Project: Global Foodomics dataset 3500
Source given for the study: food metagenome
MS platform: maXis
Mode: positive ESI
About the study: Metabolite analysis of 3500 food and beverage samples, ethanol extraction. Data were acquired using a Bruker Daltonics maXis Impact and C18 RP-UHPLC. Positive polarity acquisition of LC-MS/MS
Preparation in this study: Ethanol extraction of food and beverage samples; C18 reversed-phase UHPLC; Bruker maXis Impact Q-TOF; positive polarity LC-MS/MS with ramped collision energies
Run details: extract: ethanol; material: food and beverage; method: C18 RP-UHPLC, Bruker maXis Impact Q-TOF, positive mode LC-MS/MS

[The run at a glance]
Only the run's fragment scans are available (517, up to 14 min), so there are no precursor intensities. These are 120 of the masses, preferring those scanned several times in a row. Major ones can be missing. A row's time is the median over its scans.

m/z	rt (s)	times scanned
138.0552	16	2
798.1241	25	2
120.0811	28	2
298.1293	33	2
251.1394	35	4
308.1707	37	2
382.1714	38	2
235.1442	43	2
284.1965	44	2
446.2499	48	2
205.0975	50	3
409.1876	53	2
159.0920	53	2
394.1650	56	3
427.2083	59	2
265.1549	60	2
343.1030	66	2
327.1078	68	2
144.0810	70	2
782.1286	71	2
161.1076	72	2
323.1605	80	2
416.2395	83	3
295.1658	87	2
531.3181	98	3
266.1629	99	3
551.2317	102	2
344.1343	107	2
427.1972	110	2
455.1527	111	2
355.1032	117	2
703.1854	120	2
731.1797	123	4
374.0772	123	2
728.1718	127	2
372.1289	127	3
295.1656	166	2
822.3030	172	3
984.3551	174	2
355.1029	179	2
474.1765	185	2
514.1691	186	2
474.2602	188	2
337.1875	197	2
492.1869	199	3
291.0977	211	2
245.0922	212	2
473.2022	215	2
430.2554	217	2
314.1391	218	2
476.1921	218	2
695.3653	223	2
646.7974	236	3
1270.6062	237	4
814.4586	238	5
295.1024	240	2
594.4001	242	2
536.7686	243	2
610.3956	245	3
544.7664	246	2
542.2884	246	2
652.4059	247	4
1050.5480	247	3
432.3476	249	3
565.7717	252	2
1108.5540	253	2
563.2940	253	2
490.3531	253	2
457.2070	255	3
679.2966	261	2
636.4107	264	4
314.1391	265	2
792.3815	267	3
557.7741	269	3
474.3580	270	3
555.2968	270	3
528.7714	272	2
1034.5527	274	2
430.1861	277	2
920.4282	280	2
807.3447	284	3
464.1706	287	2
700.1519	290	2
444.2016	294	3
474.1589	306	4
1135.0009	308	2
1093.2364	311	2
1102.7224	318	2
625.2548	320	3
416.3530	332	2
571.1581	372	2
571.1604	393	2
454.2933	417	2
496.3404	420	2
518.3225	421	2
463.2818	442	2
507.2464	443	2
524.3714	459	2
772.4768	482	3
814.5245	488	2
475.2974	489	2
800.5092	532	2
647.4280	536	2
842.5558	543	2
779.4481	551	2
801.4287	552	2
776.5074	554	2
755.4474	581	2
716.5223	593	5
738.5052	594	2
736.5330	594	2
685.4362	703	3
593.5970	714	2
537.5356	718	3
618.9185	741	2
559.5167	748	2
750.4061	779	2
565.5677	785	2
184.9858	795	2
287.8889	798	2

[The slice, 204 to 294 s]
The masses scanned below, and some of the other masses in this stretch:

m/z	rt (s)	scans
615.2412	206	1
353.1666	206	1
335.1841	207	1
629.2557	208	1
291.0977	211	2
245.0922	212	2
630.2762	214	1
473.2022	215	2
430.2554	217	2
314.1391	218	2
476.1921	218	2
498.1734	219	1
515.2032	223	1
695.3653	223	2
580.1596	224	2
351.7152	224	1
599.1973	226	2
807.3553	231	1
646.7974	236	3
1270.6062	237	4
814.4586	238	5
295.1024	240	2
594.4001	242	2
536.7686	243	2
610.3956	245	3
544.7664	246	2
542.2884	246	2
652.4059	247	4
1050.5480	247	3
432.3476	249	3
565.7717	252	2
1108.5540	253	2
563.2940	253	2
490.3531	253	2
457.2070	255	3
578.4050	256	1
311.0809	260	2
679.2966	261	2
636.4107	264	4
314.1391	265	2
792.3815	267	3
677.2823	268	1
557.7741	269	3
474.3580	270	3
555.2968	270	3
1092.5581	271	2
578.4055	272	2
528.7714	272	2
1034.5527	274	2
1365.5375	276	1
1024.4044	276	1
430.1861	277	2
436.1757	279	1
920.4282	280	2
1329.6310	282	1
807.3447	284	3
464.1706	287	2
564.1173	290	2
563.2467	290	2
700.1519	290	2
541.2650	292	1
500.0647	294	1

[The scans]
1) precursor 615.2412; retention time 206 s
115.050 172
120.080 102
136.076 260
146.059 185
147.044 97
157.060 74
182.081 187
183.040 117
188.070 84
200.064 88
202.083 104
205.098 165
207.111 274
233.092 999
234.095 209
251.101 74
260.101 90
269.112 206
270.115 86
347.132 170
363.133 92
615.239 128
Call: Low-mass fragments fit 136.076 C8H10NO+, 115.050 C4H7N2O2+. Possible markers: 136.076 (tyrosine immonium). No confident formula. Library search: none.

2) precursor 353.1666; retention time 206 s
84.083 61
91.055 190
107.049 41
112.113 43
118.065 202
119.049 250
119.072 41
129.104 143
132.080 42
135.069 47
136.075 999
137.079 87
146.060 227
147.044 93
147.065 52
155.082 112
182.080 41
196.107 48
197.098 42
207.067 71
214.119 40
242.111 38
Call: Low-mass fragments fit 155.082 C7H11N2O2+, 118.065 C8H8N+, 91.055 C7H7+. Possible markers: 91.055 (benzyl or tropylium). No confident formula. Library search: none.

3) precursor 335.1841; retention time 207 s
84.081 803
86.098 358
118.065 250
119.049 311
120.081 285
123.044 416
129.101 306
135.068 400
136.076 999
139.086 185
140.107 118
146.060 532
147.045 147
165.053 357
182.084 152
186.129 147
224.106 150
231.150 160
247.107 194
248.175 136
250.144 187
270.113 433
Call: Low-mass fragments fit 140.107 C8H14NO+, 136.076 C8H10NO+, 120.081 C8H10N+, 118.065 C8H8N+, 84.081 C5H10N+. Possible markers: 136.076 (tyrosine immonium), 120.081 (phenylalanine immonium), 84.081 (lysine or pipecolate immonium). No confident formula. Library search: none.

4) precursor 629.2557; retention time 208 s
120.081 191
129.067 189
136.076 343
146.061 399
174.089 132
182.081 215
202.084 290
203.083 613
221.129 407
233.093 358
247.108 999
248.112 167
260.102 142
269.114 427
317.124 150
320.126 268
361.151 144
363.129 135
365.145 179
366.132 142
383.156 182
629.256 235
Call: Low-mass fragments fit 136.076 C8H10NO+, 129.067 C5H9N2O2+, 120.081 C8H10N+. Possible markers: 136.076 (tyrosine immonium), 120.081 (phenylalanine immonium). No confident formula. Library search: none.

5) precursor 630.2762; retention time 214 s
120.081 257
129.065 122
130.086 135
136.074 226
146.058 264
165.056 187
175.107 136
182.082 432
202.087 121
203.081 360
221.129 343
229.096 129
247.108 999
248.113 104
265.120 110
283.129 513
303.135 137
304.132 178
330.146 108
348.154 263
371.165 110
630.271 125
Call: Tentative composition C30H40N5O10+.
Peak assignments:
  120.081 C8H10N+
  129.065 C5H9N2O2+
  130.086 C6H12NO2+
  136.074 C6H8N4+•
  165.056 C9H9O3+
  182.082 C9H12NO3+
  202.087 C12H12NO2+
  203.081 C11H11N2O2+
  221.129 C12H17N2O2+
  229.096 C11H11N5O+•
  247.108 C13H15N2O3+
  265.120 C13H17N2O4+
  283.129 C13H19N2O5+
  303.135 C16H19N2O4+
  330.146 C17H20N3O4+
  348.154 C14H24N2O8+•
  630.271 precursor

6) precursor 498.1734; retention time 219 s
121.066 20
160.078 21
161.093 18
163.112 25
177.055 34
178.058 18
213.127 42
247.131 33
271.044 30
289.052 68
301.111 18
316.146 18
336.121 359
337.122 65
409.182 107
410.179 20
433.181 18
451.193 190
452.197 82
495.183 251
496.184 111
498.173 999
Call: Tentatively N-feruloyl tyramine-4-O-glucoside, COc1cc(C=CC(=O)NCCc2ccc(OC3OC(CO)C(O)C(O)C3O)cc2)ccc1O or a related isomer (C24H29NO9, [M+Na]+).

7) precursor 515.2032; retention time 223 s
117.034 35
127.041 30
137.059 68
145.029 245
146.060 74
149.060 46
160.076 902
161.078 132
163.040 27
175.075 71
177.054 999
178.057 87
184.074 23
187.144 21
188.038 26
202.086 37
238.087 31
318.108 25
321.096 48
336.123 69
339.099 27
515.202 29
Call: C26H31N2O9+; most likely C26H30N2O9 as [M+H]+. No structure assigned.
Peak assignments:
  137.059 C8H9O2+
  145.029 C9H5O2+
  146.060 C9H8NO+
  149.060 C9H9O2+
  160.076 C10H10NO+
  175.075 C11H11O2+
  177.054 C10H9O3+
  336.123 C20H18NO4+
  515.202 precursor
Candidates for C26H30N2O9 [M+H]+, with the chance of each:
  N-[2-[5-(beta-d-glucosyloxy)-1h-indol-3-yl]ethyl]ferulamid, COc1cc(C=CC(=O)NCCc2c[nH]c3ccc(OC4OC(CO)C(O)C(O)C4O)cc23)ccc1O 0.28
  COc1cc(C=CC(=O)NCCc2c[nH]c3ccc(O)cc23)ccc1OC1OC(CO)C(O)C(O)C1O (in silico) 0.12
  other 0.60

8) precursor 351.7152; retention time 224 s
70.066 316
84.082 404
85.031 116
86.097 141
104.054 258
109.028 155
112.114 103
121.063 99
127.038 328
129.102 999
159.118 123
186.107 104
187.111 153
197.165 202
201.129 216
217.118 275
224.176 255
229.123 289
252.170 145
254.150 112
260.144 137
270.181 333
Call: Low-mass fragments fit 86.097 C5H12N+. No confident formula. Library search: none.

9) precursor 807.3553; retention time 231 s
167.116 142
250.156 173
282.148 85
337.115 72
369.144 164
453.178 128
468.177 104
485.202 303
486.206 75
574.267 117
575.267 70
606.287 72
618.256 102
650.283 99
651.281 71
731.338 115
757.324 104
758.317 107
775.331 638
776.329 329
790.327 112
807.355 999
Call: Precursor loses NH3 to 790.327, CH4O to 775.331. No confident formula. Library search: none.

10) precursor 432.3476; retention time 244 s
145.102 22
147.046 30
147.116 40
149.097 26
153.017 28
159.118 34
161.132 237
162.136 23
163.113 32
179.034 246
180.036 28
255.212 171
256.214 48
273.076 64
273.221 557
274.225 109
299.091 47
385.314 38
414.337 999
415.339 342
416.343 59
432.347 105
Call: Tentatively CC1CNC2C(C)C3C(CC4C5CCC6CC(O)CCC6(C)C5CCC43C)OC2(O)C1 or a related isomer (C27H45NO3, [M+H]+). Class: Steroids and steroid derivatives. This scan alone may not settle the call.
Peak assignments:
  161.132 C12H17+
  255.212 C19H27+
  273.221 C19H29O+
  414.337 C27H44NO2+
  432.347 precursor
Candidates for C27H45NO3 [M+H]+, with the chance of each:
  CC1CNC2C(C)C3C(CC4C5CCC6CC(O)CCC6(C)C5CCC43C)OC2(O)C1 0.32
  CC1CNC2(CC1O)OC1CC3C4CCC5CC(O)CCC5(C)C4CCC3(C)C1C2C 0.05
  Peimine, CC1CCC2N(C1)CC1C3CC4C(CC(O)C5CC(O)CCC54C)C3CCC1C2(C)O 0.03
  other 0.60

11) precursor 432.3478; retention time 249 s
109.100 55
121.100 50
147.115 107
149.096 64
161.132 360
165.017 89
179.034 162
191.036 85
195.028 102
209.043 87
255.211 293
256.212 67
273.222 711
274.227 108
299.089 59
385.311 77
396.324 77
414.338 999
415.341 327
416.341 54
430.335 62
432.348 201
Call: Tentatively CC1CNC2C(C)C3C(CC4C5CCC6CC(O)CCC6(C)C5CCC43C)OC2(O)C1 or a related isomer (C27H45NO3, [M+H]+). Class: Steroids and steroid derivatives. This scan alone may not settle the call.
Peak assignments:
  149.096 C10H13O+
  161.132 C12H17+
  255.211 C19H27+
  273.222 C19H29O+
  385.311 C26H41O2+
  414.338 C27H44NO2+
  432.348 precursor
Candidates for C27H45NO3 [M+H]+, with the chance of each:
  CC1CNC2C(C)C3C(CC4C5CCC6CC(O)CCC6(C)C5CCC43C)OC2(O)C1 0.32
  CC1CNC2(CC1O)OC1CC3C4CCC5CC(O)CCC5(C)C4CCC3(C)C1C2C 0.05
  Peimine, CC1CCC2N(C1)CC1C3CC4C(CC(O)C5CC(O)CCC54C)C3CCC1C2(C)O 0.03
  other 0.60

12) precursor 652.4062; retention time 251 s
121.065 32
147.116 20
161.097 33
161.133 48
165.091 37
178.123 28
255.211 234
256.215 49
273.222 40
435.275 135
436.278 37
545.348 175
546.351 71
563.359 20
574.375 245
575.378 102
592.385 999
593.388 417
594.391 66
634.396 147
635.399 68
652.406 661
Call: C35H58NO10+; most likely C35H57NO10 as [M+H]+. No structure assigned.
Peak assignments:
  161.133 C12H17+
  255.211 C19H27+
  273.222 C19H29O+
  435.275 C25H39O6+
  545.348 C32H49O7+
  574.375 C33H52NO7+
  592.385 C33H54NO8+
  634.396 C35H56NO9+
  652.406 precursor
Candidates for C35H57NO10 [M+H]+, with the chance of each:
  CC(=O)OC1CC(CO)CNC12OC1CC3C4CCC5CC(OC6OC(CO)C(O)C(O)C6O)CCC5(C)C4CCC3(C)C1C2C (in silico) 0.21
  other 0.79

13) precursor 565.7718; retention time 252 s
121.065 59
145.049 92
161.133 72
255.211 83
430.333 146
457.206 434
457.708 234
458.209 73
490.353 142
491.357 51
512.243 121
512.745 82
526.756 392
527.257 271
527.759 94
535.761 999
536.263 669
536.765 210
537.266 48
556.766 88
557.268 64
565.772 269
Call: Precursor loses CH2O to 535.761. Low-mass fragments fit 161.133 C12H17+, 121.065 C8H9O+. No confident formula. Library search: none.

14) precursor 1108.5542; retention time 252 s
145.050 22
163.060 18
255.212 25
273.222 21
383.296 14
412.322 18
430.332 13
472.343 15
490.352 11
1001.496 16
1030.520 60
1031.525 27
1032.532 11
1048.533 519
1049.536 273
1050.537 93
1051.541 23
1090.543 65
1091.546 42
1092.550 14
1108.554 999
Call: Tentatively CC(=O)OC1C(C)CNC2C(C)C3C(CC4C5CCC6CC(OC7OC(CO)C(OC8OC(CO)C(O)C(OC9OCC(O)C(O)C9O)C8OC8OC(CO)C(O)C(O)C8O)C(O)C7O)CCC6(C)C5CCC43C)OC21O or a related isomer (C52H85NO24, [M+H]+). This scan alone may not settle the call.
Peak assignments:
  145.050 C6H9O4+
  255.212 C19H27+
  273.222 C19H29O+
  1048.533 C50H82NO22+
  1090.543 C52H84NO23+
  1108.554 precursor
Candidates for C52H85NO24 [M+H]+, with the chance of each:
  CC(=O)OC1C(C)CNC2C(C)C3C(CC4C5CCC6CC(OC7OC(CO)C(OC8OC(CO)C(O)C(OC9OCC(O)C(O)C9O)C8OC8OC(CO)C(O)C(O)C8O)C(O)C7O)CCC6(C)C5CCC43C)OC21O 0.14
  CC(=O)OC1CC(CO)CNC12OC1CC3C4CCC5CC(OC6OC(CO)C(OC7OC(CO)C(O)C(OC8OCC(O)C(O)C8O)C7OC7OC(CO)C(O)C(O)C7O)C(O)C6O)CCC5(C)C4CCC3(C)C1C2C (in silico) 0.04
  other 0.82

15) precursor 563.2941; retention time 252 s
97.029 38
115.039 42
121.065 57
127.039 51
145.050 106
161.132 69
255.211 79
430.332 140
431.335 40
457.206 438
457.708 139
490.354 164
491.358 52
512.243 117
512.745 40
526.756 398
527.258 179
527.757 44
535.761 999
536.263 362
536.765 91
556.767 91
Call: Low-mass fragments fit 161.132 C12H17+, 127.039 C6H7O3+, 121.065 C8H9O+. No confident formula. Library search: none.

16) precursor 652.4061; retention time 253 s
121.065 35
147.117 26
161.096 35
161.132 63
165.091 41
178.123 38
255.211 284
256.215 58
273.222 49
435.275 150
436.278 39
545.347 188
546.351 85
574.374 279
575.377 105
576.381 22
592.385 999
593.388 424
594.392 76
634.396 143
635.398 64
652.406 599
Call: C35H58NO10+; most likely C35H57NO10 as [M+H]+. No structure assigned.
Peak assignments:
  161.132 C12H17+
  165.091 C10H13O2+
  255.211 C19H27+
  273.222 C19H29O+
  435.275 C25H39O6+
  545.347 C32H49O7+
  574.374 C33H52NO7+
  592.385 C33H54NO8+
  634.396 C35H56NO9+
  652.406 precursor
Candidates for C35H57NO10 [M+H]+, with the chance of each:
  CC(=O)OC1CC(CO)CNC12OC1CC3C4CCC5CC(OC6OC(CO)C(O)C(O)C6O)CCC5(C)C4CCC3(C)C1C2C (in silico) 0.21
  other 0.79

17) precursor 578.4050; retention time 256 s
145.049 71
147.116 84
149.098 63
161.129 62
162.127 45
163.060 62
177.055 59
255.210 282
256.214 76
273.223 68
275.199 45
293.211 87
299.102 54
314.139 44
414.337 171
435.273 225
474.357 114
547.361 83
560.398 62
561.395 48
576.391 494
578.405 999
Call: Ion formula C33H56NO7+; adduct and structure open. This scan alone may not settle the call.

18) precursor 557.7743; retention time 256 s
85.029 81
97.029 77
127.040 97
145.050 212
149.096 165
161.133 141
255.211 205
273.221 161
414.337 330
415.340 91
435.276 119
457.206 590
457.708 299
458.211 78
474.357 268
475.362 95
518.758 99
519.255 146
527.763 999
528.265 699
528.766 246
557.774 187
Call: Precursor loses CH2O to 527.763. Low-mass fragments fit 161.133 C12H17+, 149.096 C10H13O+, 127.040 C6H7O3+, 97.029 C5H5O2+, 85.029 C4H5O2+. No confident formula. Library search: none.

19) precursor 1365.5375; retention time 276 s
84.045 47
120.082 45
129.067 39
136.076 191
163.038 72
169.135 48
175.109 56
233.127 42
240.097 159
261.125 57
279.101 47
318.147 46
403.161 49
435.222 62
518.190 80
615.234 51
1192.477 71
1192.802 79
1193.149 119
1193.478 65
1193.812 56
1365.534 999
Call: Low-mass fragments fit 169.135 C9H17N2O+, 136.076 C8H10NO+, 120.082 C8H10N+, 84.045 C4H6NO+. Possible markers: 136.076 (tyrosine immonium), 120.082 (phenylalanine immonium), 84.045 (glutamate or glutamine fragment). No confident formula. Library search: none.

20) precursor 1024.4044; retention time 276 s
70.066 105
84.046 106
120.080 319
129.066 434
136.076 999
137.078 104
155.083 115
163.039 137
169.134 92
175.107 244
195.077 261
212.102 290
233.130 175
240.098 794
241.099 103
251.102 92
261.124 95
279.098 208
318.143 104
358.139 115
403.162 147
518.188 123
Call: Low-mass fragments fit 169.134 C9H17N2O+, 136.076 C8H10NO+, 129.066 C5H9N2O2+, 120.080 C8H10N+, 70.066 C4H8N+. Possible markers: 136.076 (tyrosine immonium), 120.080 (phenylalanine immonium). No confident formula. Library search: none.

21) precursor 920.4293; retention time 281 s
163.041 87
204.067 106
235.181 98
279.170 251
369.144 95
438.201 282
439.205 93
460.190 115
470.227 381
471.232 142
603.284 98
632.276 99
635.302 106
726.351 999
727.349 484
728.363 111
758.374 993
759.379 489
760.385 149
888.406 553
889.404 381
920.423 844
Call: Precursor loses CH4O to 888.406, C6H10O5 to 758.374. No confident formula. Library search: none.

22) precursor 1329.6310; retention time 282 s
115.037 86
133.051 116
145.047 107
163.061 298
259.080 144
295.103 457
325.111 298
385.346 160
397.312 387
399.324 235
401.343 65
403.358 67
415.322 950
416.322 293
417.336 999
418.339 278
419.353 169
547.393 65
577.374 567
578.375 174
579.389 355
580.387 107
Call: Tentative composition C61H101O31+.
Peak assignments:
  163.061 C6H11O5+
  295.103 C11H19O9+
  385.346 C27H45O+
  397.312 C27H41O2+
  401.343 C27H45O2+
  403.358 C27H47O2+
  415.322 C27H43O3+
  417.336 C27H45O3+
  419.353 C27H47O3+

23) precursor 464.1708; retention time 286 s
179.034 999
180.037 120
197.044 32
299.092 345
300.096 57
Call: Candidate ion formulas, none certain: C18H30N3O9S+ 0.38. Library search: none.

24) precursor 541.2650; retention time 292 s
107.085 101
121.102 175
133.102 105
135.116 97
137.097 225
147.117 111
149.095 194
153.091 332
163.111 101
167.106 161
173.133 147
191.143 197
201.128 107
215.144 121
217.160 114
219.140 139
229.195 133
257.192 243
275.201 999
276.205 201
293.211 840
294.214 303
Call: C27H41O11+; most likely C27H40O11 as [M+H]+. No structure assigned.
Peak assignments:
  107.085 C8H11+
  121.102 C9H13+
  133.102 C10H13+
  137.097 C9H13O+
  147.117 C11H15+
  153.091 C9H13O2+
  173.133 C13H17+
  191.143 C13H19O+
  201.128 C14H17O+
  215.144 C15H19O+
  217.160 C15H21O+
  229.195 C17H25+
  275.201 C18H27O2+
  293.211 C18H29O3+

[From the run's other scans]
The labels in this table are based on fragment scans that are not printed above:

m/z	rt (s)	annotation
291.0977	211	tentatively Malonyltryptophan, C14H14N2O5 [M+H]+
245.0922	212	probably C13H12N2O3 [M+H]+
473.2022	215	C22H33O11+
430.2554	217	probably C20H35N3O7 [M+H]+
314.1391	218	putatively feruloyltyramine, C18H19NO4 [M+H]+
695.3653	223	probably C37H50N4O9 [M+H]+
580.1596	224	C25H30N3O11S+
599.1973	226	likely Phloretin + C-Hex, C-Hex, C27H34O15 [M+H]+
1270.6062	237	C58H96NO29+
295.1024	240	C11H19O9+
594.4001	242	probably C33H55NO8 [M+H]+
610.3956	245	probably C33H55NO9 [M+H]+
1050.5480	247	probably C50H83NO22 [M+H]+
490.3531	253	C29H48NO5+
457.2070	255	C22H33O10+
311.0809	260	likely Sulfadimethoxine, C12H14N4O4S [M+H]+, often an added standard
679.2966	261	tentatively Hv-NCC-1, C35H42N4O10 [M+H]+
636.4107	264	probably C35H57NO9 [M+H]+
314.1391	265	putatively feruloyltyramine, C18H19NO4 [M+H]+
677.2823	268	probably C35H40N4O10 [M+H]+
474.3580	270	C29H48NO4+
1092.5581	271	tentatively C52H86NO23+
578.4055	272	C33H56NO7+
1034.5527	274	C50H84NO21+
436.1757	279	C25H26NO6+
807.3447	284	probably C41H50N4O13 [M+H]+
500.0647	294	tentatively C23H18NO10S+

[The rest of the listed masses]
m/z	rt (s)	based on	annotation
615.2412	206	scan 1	no label
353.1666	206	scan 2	no label
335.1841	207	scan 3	no label
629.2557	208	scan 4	no label
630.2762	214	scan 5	tentatively C30H40N5O10+
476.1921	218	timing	probably [M+H]+ of the molecule that gives 498.1734 (tentatively N-feruloyl tyramine-4-O-glucoside or an isomer)
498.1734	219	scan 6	tentatively N-feruloyl tyramine-4-O-glucoside or an isomer, C24H29NO9 [M+Na]+
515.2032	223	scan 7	probably C26H30N2O9 [M+H]+
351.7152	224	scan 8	no label
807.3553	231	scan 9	no label
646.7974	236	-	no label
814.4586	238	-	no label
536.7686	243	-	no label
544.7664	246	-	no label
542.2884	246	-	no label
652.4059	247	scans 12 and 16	probably C35H57NO10 [M+H]+
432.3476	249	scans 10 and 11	tentatively CC1CNC2C(C)C3C(CC4C5CCC6CC(O)CCC6(C)C5CCC43C)OC2(O)C1 or an isomer, C27H45NO3 [M+H]+
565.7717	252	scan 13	no label
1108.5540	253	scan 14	tentatively CC(=O)OC1C(C)CNC2C(C)C3C(CC4C5CCC6CC(OC7OC(CO)C(OC8OC(CO)C(O)C(OC9OCC(O)C(O)C9O)C8OC8OC(CO)C(O)C(O)C8O)C(O)C7O)CCC6(C)C5CCC43C)OC21O or an isomer, C52H85NO24 [M+H]+
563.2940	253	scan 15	no label
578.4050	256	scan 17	probably C33H56NO7+
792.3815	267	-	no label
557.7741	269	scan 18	no label
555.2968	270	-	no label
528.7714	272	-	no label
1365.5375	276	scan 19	no label
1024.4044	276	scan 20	no label
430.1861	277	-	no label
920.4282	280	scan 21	no label
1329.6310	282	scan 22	tentatively C61H101O31+
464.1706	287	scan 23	no label
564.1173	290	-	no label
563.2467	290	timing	probably [M+Na]+ of the molecule that gives 541.2650 (C27H40O11)
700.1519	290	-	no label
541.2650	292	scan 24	probably C27H40O11 [M+H]+

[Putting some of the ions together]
- At 219 s, 2 masses probably come from one molecule, tentatively N-feruloyl tyramine-4-O-glucoside or an isomer (C24H29NO9): 498.1734 [M+Na]+ and 476.1921 [M+H]+.
- At 292 s, 2 masses probably come from one molecule, C27H40O11: 541.2650 [M+H]+ and 563.2467 [M+Na]+.